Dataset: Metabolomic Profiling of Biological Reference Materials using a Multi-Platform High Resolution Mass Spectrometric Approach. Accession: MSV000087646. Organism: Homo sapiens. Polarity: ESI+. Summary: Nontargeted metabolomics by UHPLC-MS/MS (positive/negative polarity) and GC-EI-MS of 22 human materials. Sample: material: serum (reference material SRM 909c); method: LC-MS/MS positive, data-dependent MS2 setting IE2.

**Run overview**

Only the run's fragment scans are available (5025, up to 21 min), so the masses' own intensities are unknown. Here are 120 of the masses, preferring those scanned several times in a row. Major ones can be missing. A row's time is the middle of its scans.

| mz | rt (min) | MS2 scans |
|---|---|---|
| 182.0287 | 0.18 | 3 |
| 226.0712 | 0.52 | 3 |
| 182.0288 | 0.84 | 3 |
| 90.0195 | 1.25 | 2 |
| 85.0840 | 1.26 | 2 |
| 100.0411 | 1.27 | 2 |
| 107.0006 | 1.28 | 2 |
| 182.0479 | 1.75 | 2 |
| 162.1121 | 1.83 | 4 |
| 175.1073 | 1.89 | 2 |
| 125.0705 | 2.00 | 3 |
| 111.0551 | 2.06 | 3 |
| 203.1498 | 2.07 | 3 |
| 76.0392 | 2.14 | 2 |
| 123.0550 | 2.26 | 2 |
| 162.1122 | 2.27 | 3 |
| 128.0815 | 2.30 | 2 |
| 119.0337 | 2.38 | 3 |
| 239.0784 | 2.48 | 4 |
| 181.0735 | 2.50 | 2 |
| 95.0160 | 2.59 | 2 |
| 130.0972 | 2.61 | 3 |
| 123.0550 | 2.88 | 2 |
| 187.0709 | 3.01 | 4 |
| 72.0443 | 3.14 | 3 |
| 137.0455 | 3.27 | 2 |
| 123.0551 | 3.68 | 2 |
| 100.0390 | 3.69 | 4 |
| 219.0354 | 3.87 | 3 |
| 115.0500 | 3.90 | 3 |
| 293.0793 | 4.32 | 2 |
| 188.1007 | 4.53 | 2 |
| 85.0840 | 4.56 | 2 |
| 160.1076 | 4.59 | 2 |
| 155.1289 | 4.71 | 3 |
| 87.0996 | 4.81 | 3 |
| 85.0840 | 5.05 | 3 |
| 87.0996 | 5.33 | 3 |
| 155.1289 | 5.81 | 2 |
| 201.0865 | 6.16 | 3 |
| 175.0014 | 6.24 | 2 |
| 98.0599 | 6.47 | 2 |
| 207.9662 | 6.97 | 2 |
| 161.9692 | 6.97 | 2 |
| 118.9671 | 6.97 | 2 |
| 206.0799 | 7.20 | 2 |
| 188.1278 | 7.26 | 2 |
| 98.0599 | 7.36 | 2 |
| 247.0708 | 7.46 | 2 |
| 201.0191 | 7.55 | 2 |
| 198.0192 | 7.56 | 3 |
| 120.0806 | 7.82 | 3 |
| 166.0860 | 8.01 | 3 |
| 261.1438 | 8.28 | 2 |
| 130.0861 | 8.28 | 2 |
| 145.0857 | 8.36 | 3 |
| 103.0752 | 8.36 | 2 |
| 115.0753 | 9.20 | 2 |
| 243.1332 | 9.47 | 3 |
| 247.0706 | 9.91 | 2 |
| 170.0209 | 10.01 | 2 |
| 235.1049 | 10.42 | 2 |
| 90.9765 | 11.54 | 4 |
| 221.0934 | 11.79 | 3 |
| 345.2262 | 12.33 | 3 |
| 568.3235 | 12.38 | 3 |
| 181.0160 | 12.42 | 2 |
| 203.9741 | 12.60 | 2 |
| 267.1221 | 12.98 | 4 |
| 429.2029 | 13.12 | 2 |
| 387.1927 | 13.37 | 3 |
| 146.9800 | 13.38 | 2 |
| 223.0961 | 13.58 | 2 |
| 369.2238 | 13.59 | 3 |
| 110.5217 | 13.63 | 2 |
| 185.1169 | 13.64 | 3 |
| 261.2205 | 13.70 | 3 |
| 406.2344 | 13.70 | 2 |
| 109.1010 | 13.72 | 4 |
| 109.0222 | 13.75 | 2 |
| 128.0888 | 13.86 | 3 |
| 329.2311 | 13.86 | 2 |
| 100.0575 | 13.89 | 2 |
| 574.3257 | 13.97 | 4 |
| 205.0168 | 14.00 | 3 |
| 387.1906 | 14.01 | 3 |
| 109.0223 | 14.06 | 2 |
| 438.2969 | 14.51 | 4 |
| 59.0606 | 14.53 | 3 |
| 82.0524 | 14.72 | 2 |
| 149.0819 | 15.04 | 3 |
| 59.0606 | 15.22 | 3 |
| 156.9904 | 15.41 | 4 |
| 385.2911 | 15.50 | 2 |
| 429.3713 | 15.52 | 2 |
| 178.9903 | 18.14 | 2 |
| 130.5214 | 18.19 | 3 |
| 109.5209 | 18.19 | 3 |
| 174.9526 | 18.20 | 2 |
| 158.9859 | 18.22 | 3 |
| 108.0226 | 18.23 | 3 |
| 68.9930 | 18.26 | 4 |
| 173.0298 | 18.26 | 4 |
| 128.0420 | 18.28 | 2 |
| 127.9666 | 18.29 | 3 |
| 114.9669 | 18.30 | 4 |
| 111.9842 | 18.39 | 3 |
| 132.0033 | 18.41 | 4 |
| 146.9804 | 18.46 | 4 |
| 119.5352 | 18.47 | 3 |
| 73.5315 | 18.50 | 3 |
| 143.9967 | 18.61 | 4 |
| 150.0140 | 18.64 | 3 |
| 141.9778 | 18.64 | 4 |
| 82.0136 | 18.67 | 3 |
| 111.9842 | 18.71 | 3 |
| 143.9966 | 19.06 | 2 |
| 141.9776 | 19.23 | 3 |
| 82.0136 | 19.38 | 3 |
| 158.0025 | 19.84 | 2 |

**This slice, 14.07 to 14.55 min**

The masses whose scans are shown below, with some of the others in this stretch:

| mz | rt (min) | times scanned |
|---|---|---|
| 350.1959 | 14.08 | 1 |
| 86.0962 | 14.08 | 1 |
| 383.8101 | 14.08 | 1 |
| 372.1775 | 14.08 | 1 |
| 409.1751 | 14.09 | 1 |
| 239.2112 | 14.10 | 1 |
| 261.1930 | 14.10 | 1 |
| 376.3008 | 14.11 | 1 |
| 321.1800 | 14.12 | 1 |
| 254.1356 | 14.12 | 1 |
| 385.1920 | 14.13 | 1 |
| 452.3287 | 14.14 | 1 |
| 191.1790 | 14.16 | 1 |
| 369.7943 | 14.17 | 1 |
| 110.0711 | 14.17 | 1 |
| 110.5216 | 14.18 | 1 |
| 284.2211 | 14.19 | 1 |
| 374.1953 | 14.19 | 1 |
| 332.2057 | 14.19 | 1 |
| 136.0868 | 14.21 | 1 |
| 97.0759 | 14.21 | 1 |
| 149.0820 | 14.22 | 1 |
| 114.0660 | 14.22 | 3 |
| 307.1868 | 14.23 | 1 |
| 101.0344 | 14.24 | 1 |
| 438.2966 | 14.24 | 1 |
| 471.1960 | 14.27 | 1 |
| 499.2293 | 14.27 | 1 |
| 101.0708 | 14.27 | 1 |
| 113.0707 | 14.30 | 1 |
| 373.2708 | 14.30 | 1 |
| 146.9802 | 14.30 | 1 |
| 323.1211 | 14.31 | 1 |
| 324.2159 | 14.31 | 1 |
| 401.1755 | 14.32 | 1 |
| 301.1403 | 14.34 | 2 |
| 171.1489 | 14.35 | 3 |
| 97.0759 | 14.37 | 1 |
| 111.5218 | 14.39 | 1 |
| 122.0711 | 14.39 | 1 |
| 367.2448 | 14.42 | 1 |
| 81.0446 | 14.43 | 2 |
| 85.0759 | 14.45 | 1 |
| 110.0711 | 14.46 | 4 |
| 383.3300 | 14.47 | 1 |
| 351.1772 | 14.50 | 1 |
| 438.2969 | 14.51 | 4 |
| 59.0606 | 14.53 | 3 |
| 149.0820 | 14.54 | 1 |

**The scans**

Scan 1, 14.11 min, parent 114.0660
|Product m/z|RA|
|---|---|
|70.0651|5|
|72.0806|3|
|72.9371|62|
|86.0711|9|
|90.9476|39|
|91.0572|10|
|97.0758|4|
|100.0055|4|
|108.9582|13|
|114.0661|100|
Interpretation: Best ion formula, uncertain: C4H8N3O+. This spectrum alone may not be enough to confirm it.

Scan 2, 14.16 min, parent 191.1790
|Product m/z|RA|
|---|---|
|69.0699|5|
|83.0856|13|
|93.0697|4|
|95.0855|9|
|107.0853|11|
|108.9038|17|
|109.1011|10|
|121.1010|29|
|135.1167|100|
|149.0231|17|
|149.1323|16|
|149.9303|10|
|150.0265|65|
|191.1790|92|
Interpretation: Ion formula C14H23+; adduct and structure open.
Peak formulas, by exact mass: 69.0699 = C5H9+ | 83.0856 = C6H11+ | 93.0697 = C7H9+ (loss of C7H14) | 95.0855 = C7H11+ (loss of C7H12) | 107.0853 = C8H11+ (loss of C6H12) | 109.1011 = C8H13+ (loss of C6H10) | 121.1010 = C9H13+ (loss of C5H10) | 135.1167 = C10H15+ (loss of C4H8) | 149.1323 = C11H17+ (loss of C3H6) | 191.1790 = C14H23+ precursor

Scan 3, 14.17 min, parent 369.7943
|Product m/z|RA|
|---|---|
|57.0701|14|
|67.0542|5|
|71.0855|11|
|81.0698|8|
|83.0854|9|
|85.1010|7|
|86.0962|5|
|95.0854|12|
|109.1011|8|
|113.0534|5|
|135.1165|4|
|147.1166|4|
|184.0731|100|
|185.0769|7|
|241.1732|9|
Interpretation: Fragments with one fitting formula: 109.1011 C8H13+, 95.0854 C7H11+, 86.0962 C5H12N+, 85.1010 C6H13+, 83.0854 C6H11+, 81.0698 C6H9+, 71.0855 C5H11+, 67.0542 C5H7+, 57.0701 C4H9+. Formula: undetermined. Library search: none.

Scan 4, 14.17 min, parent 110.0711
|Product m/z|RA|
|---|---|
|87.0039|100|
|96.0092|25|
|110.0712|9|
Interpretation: Best ion formula, uncertain: C5H8N3+. A better scan would help confirm this. Some main peaks are unassigned, so the spectrum may be mixed.

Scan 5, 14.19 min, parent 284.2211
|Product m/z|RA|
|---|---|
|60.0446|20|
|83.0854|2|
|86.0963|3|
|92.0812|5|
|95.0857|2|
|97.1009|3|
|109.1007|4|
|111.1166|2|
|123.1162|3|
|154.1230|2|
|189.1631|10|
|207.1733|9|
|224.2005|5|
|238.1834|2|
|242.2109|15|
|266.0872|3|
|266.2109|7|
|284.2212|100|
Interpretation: Ion formula C16H30NO3+; adduct and structure open.
Peak formulas, by exact mass: 60.0446 = C2H6NO+ | 83.0854 = C6H11+ | 86.0963 = C5H12N+ | 95.0857 = C7H11+ | 97.1009 = C7H13+ | 109.1007 = C8H13+ | 111.1166 = C8H15+ | 123.1162 = C9H15+ | 154.1230 = C9H16NO+ | 189.1631 = C14H21+ | 207.1733 = C14H23O+ (loss of C2H7NO2) | 224.2005 = C14H26NO+ (loss of C2H4O2) | 242.2109 = C14H28NO2+ (loss of C2H2O) | 266.2109 = C16H28NO2+ (loss of H2O) | 284.2212 = C16H30NO3+ precursor

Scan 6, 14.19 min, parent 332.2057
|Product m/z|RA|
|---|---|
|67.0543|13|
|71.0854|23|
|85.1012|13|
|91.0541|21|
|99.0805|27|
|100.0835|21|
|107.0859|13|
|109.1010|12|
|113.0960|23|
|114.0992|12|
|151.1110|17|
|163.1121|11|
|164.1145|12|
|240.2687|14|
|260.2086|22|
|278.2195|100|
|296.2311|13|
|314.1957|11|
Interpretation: Best ion formula, uncertain: C16H30NO6+. This spectrum alone may not be enough to confirm it.

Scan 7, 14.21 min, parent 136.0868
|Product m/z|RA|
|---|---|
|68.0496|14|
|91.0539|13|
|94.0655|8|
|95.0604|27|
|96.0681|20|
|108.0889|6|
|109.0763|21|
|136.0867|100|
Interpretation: Ion formula C7H10N3+; adduct and structure open.
Peak formulas, by exact mass: 68.0496 = C4H6N+ (loss of C3H4N2) | 94.0655 = C6H8N+ (loss of CH2N2) | 95.0604 = C5H7N2+ (loss of C2H3N) | 109.0763 = C6H9N2+ (loss of HCN) | 136.0867 = C7H10N3+ precursor

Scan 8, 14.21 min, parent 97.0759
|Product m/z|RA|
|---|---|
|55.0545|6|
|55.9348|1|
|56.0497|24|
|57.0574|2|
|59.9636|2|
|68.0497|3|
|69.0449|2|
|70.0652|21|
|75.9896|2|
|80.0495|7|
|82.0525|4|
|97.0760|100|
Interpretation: Ion formula C5H9N2+; adduct and structure open.
Peak formulas, by exact mass: 55.0545 = C4H7+ (loss of CH2N2) | 56.0497 = C3H6N+ (loss of C2H3N) | 68.0497 = C4H6N+ (loss of CH3N) | 69.0449 = C3H5N2+ (loss of C2H4) | 70.0652 = C4H8N+ (loss of HCN) | 80.0495 = C5H6N+ (loss of NH3) | 97.0760 = C5H9N2+ precursor

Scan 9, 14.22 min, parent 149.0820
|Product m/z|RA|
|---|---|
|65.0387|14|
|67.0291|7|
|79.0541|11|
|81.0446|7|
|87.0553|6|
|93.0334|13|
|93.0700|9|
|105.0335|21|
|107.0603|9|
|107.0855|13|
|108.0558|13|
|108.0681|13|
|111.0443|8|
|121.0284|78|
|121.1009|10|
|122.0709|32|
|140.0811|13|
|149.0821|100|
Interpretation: Ion C7H9N4+, likely [M+H]+ of C7H8N4; structure open.

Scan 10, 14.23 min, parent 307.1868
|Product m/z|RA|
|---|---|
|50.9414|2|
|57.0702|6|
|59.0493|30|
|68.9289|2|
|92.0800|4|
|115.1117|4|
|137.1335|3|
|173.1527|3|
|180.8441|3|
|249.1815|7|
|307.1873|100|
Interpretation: Fragments with one fitting formula: 115.1117 C7H15O+, 59.0493 C3H7O+, 57.0702 C4H9+. Formula candidates: C13H27N2O6+, score 0.09. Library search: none.

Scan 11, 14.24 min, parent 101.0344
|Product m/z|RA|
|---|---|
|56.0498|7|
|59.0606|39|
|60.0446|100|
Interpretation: Best ion formula, uncertain: C3H5N2O2+. Some main peaks are unassigned, so the spectrum may be mixed.

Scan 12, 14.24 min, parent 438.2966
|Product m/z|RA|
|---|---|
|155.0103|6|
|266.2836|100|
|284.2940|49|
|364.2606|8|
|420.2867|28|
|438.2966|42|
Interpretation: [M+H]+ of LPE O-16:1, C21H44NO6P; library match, given at the level the spectrum supports. Belongs to ether lysophosphatidylethanolamine.
Peak formulas, by exact mass: 155.0103 = C3H8O5P+ | 266.2836 = C18H36N+ | 284.2940 = C18H38NO+ | 364.2606 = C18H39NO4P+ (loss of C3H6O2) | 420.2867 = C21H43NO5P+ (loss of H2O) | 438.2966 = C21H45NO6P+ precursor

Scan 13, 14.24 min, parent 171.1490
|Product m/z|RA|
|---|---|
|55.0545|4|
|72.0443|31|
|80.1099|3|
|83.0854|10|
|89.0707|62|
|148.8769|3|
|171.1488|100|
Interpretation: Ion C9H19N2O+, likely [M+H]+ of C9H18N2O; structure open.
Chance of each structure for C9H18N2O [M+H]+: 3-Cyclohexyl-1,1-dimethylurea, CN(C)C(=O)NC1CCCCC1 (0.28) | not listed (0.72)
Peak formulas, by exact mass: 55.0545 = C4H7+ | 72.0443 = C3H6NO+ (loss of C6H13N) | 83.0854 = C6H11+ (loss of C3H8N2O) | 89.0707 = C3H9N2O+ (loss of C6H10) | 171.1488 = C9H19N2O+ precursor

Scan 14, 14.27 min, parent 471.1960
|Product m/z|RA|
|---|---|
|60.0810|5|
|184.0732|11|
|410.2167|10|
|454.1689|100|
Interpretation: Mass differences fit NH3 to 454.1689. Formula candidates: C21H31N2O10+, score 0.75; C25H32ClN4OS+, score 0.21. Assuming C21H31N2O10+: peaks explained: 454.1689 C21H28NO10+, 60.0810 C3H10N+. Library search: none.

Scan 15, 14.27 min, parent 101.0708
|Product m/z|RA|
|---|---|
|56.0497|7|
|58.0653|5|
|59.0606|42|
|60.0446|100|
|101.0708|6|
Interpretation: Ion formula C4H9N2O+; adduct and structure open.
Peak formulas, by exact mass: 56.0497 = C3H6N+ (loss of CH3NO) | 58.0653 = C3H8N+ (loss of HNCO) | 59.0606 = C2H7N2+ (loss of C2H2O) | 60.0446 = C2H6NO+ (loss of C2H3N) | 101.0708 = C4H9N2O+ precursor

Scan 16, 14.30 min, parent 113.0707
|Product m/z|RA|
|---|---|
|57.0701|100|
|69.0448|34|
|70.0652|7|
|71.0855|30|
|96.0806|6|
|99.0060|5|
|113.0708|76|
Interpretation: Ion formula C5H9N2O+; adduct and structure open.
Chance of each structure for C5H8N2O [M+H]+: OCCn1ccnc1 (0.13) | not listed (0.87)
Peak formulas, by exact mass: 57.0701 = C4H9+ (loss of CN2O) | 69.0448 = C3H5N2+ (loss of C2H4O) | 70.0652 = C4H8N+ (loss of HNCO) | 113.0708 = C5H9N2O+ precursor

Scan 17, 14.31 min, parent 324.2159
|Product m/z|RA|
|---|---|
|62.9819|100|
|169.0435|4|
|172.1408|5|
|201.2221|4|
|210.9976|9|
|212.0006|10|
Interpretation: Best ion formula, uncertain: C18H30NO4+.

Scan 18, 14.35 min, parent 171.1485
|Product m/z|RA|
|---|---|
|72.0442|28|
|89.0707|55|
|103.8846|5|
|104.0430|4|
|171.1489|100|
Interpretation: Ion C9H19N2O+, likely [M+H]+ of C9H18N2O; structure open.
Chance of each structure for C9H18N2O [M+H]+: 3-Cyclohexyl-1,1-dimethylurea, CN(C)C(=O)NC1CCCCC1 (0.40) | not listed (0.60)
Peak formulas, by exact mass: 72.0442 = C3H6NO+ (loss of C6H13N) | 89.0707 = C3H9N2O+ (loss of C6H10) | 171.1489 = C9H19N2O+ precursor

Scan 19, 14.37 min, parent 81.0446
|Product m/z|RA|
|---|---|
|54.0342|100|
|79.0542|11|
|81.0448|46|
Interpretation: Ion C4H5N2+, likely [M+H]+ of C4H4N2; structure open. A better scan would help confirm this.
Chance of each structure for C4H4N2 [M+H]+: Pyridazine, c1ccnnc1 (0.41) | Pyrimidine, c1cncnc1 (0.08) | Pyrazine, c1cnccn1 (0.06) | not listed (0.45)
Peak formulas, by exact mass: 54.0342 = C3H4N+ (loss of HCN) | 81.0448 = C4H5N2+ precursor

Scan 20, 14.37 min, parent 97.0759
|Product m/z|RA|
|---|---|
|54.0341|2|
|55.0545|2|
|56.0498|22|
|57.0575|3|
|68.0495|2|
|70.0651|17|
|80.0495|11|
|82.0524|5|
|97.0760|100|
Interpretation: Ion formula C5H9N2+; adduct and structure open.
Peak formulas, by exact mass: 54.0341 = C3H4N+ (loss of C2H5N) | 55.0545 = C4H7+ (loss of CH2N2) | 56.0498 = C3H6N+ (loss of C2H3N) | 68.0495 = C4H6N+ (loss of CH3N) | 70.0651 = C4H8N+ (loss of HCN) | 80.0495 = C5H6N+ (loss of NH3) | 97.0760 = C5H9N2+ precursor

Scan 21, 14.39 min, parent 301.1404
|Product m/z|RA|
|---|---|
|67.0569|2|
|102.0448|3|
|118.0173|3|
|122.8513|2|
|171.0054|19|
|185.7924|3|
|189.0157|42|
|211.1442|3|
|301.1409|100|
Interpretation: [M+Na]+ of C16H22O4; best candidate, uncertain: MEHP, CCCCC(CC)COC(=O)c1ccccc1C(=O)O. Likely class: Benzene and substituted derivatives.
Chance of each structure for C16H22O4 [M+Na]+: MEHP, CCCCC(CC)COC(=O)c1ccccc1C(=O)O (0.60) | Octyl hydrogen phthalate, CCCCCCCCOC(=O)c1ccccc1C(=O)O (0.03) | Dibutyl phthalate, CCCCOC(=O)c1ccccc1C(=O)OCCCC (0.03) | not listed (0.34)
Peak formulas, by exact mass: 189.0157 = C8H6NaO4+ | 301.1409 = C16H22NaO4+ precursor

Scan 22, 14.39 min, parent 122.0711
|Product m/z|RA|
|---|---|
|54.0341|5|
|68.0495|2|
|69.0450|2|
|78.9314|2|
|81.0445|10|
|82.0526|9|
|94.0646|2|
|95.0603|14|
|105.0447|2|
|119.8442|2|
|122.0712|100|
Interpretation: Ion formula C6H8N3+; adduct and structure open.
Peak formulas, by exact mass: 54.0341 = C3H4N+ (loss of C3H4N2) | 68.0495 = C4H6N+ (loss of C2H2N2) | 69.0450 = C3H5N2+ (loss of C3H3N) | 81.0445 = C4H5N2+ (loss of C2H3N) | 95.0603 = C5H7N2+ (loss of HCN) | 105.0447 = C6H5N2+ (loss of NH3) | 122.0712 = C6H8N3+ precursor

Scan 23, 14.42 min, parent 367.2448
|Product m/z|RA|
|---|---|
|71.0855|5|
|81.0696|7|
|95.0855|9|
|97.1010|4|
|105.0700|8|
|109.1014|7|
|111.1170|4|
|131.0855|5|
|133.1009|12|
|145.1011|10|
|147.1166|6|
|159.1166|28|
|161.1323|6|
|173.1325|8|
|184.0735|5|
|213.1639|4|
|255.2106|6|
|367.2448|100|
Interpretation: Fragments with one fitting formula: 173.1325 C13H17+, 161.1323 C12H17+, 159.1166 C12H15+, 147.1166 C11H15+, 145.1011 C11H13+, 133.1009 C10H13+, 131.0855 C10H11+, 111.1170 C8H15+, 109.1014 C8H13+, 105.0700 C8H9+, 97.1010 C7H13+, 95.0855 C7H11+, 81.0696 C6H9+, 71.0855 C5H11+. Formula candidates: C25H35S+, score 0.11. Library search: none.

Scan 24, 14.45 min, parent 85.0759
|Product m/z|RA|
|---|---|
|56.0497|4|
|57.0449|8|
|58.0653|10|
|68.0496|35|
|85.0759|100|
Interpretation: Ion formula C4H9N2+; adduct and structure open.
Chance of each structure for C4H8N2 [M+H]+: 4-aminobutanenitrile, N#CCCCN (0.23) | 3,4-dihydro-2H-pyrrol-5-amine, NC1=NCCC1 (0.04) | not listed (0.73)
Peak formulas, by exact mass: 56.0497 = C3H6N+ (loss of CH3N) | 57.0449 = C2H5N2+ (loss of C2H4) | 58.0653 = C3H8N+ (loss of HCN) | 68.0496 = C4H6N+ (loss of NH3) | 85.0759 = C4H9N2+ precursor

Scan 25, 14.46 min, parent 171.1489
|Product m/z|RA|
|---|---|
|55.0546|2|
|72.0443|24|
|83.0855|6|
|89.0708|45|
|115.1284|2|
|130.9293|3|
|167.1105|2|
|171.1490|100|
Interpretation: Ion C9H19N2O+, likely [M+H]+ of C9H18N2O; structure open.
Chance of each structure for C9H18N2O [M+H]+: 3-Cyclohexyl-1,1-dimethylurea, CN(C)C(=O)NC1CCCCC1 (0.28) | not listed (0.72)
Peak formulas, by exact mass: 55.0546 = C4H7+ | 72.0443 = C3H6NO+ (loss of C6H13N) | 83.0855 = C6H11+ (loss of C3H8N2O) | 89.0708 = C3H9N2O+ (loss of C6H10) | 171.1490 = C9H19N2O+ precursor

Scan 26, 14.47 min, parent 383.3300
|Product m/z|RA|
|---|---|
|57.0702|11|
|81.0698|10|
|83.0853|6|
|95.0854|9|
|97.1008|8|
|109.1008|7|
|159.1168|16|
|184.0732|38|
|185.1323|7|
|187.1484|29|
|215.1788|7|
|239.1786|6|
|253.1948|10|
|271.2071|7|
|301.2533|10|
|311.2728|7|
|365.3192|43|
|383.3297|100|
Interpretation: Mass differences fit H2O to 365.3192. Fragments with one fitting formula: 159.1168 C12H15+, 109.1008 C8H13+, 97.1008 C7H13+, 95.0854 C7H11+, 83.0853 C6H11+, 81.0698 C6H9+, 57.0702 C4H9+. Formula: undetermined. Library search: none.

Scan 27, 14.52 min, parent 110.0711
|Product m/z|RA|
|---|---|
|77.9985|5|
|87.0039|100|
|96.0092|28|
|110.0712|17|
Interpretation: Best ion formula, uncertain: C5H8N3+. A better scan would help confirm this. Some main peaks are unassigned, so the spectrum may be mixed.

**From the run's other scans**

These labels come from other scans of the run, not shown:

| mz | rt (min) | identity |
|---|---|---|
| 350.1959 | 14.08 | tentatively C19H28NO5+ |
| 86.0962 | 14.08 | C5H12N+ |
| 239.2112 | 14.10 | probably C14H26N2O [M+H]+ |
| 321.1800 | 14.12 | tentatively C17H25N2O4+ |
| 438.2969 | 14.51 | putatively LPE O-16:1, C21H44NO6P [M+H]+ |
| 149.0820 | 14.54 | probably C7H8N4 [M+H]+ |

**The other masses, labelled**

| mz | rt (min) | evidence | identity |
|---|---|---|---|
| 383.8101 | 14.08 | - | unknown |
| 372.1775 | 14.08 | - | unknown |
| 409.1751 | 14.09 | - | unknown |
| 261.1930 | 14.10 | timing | probably [M+Na]+ of the molecule that gives 239.2112 (C14H26N2O) |
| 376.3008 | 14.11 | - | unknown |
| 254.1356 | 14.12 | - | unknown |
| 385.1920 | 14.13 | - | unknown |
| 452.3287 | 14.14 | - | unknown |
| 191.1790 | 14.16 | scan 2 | C14H23+ |
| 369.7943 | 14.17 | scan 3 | unknown |
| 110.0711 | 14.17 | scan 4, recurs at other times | tentatively C5H8N3+ (the spectrum may be mixed) (perhaps background, or a peak's tail) |
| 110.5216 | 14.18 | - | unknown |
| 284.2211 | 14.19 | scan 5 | C16H30NO3+ |
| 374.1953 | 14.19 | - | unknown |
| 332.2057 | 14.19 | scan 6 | tentatively C16H30NO6+ |
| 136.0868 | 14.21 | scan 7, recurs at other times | C7H10N3+ (perhaps background, or a peak's tail) |
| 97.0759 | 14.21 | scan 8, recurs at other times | C5H9N2+ (perhaps background, or a peak's tail) |
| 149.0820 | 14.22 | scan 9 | probably C7H8N4 [M+H]+ |
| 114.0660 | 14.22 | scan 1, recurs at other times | tentatively C4H8N3O+ (perhaps background, or a peak's tail) |
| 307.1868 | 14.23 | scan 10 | unknown |
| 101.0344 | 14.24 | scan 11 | tentatively C3H5N2O2+ (the spectrum may be mixed) |
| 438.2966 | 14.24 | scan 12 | putatively LPE O-16:1, C21H44NO6P [M+H]+ |
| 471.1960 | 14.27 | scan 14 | unknown |
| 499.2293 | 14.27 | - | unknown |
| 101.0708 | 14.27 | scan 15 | C4H9N2O+ |
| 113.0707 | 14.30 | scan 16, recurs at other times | C5H9N2O+ (perhaps background, or a peak's tail) |
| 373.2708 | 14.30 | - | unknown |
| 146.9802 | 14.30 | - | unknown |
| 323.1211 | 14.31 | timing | probably [M+2Na-H]+ of the molecule that gives 301.1403 (tentatively MEHP), usually a lab contaminant |
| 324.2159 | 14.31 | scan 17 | tentatively C18H30NO4+ |
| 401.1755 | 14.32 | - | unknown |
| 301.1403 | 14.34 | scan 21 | tentatively MEHP, C16H22O4 [M+Na]+, usually a lab contaminant |
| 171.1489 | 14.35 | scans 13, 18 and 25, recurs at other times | probably C9H18N2O [M+H]+ (perhaps background, or a peak's tail) |
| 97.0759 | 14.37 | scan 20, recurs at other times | C5H9N2+ (perhaps background, or a peak's tail) |
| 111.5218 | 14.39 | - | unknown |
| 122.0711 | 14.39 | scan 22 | C6H8N3+ |
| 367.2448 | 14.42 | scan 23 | unknown |
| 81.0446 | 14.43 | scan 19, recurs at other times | probably C4H4N2 [M+H]+ (perhaps background, or a peak's tail) |
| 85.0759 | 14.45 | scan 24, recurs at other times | C4H9N2+ (perhaps background, or a peak's tail) |
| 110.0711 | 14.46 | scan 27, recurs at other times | tentatively C5H8N3+ (the spectrum may be mixed) (perhaps background, or a peak's tail) |
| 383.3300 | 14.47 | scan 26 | unknown |
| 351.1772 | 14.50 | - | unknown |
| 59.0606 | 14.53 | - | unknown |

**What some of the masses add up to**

- At 14.10 min, 2 masses probably come from one molecule, C14H26N2O: 239.2112 [M+H]+ and 261.1930 [M+Na]+.
- At 14.34 min, 2 masses probably come from one molecule, tentatively MEHP (C16H22O4), usually a lab contaminant: 301.1403 [M+Na]+ and 323.1211 [M+2Na-H]+.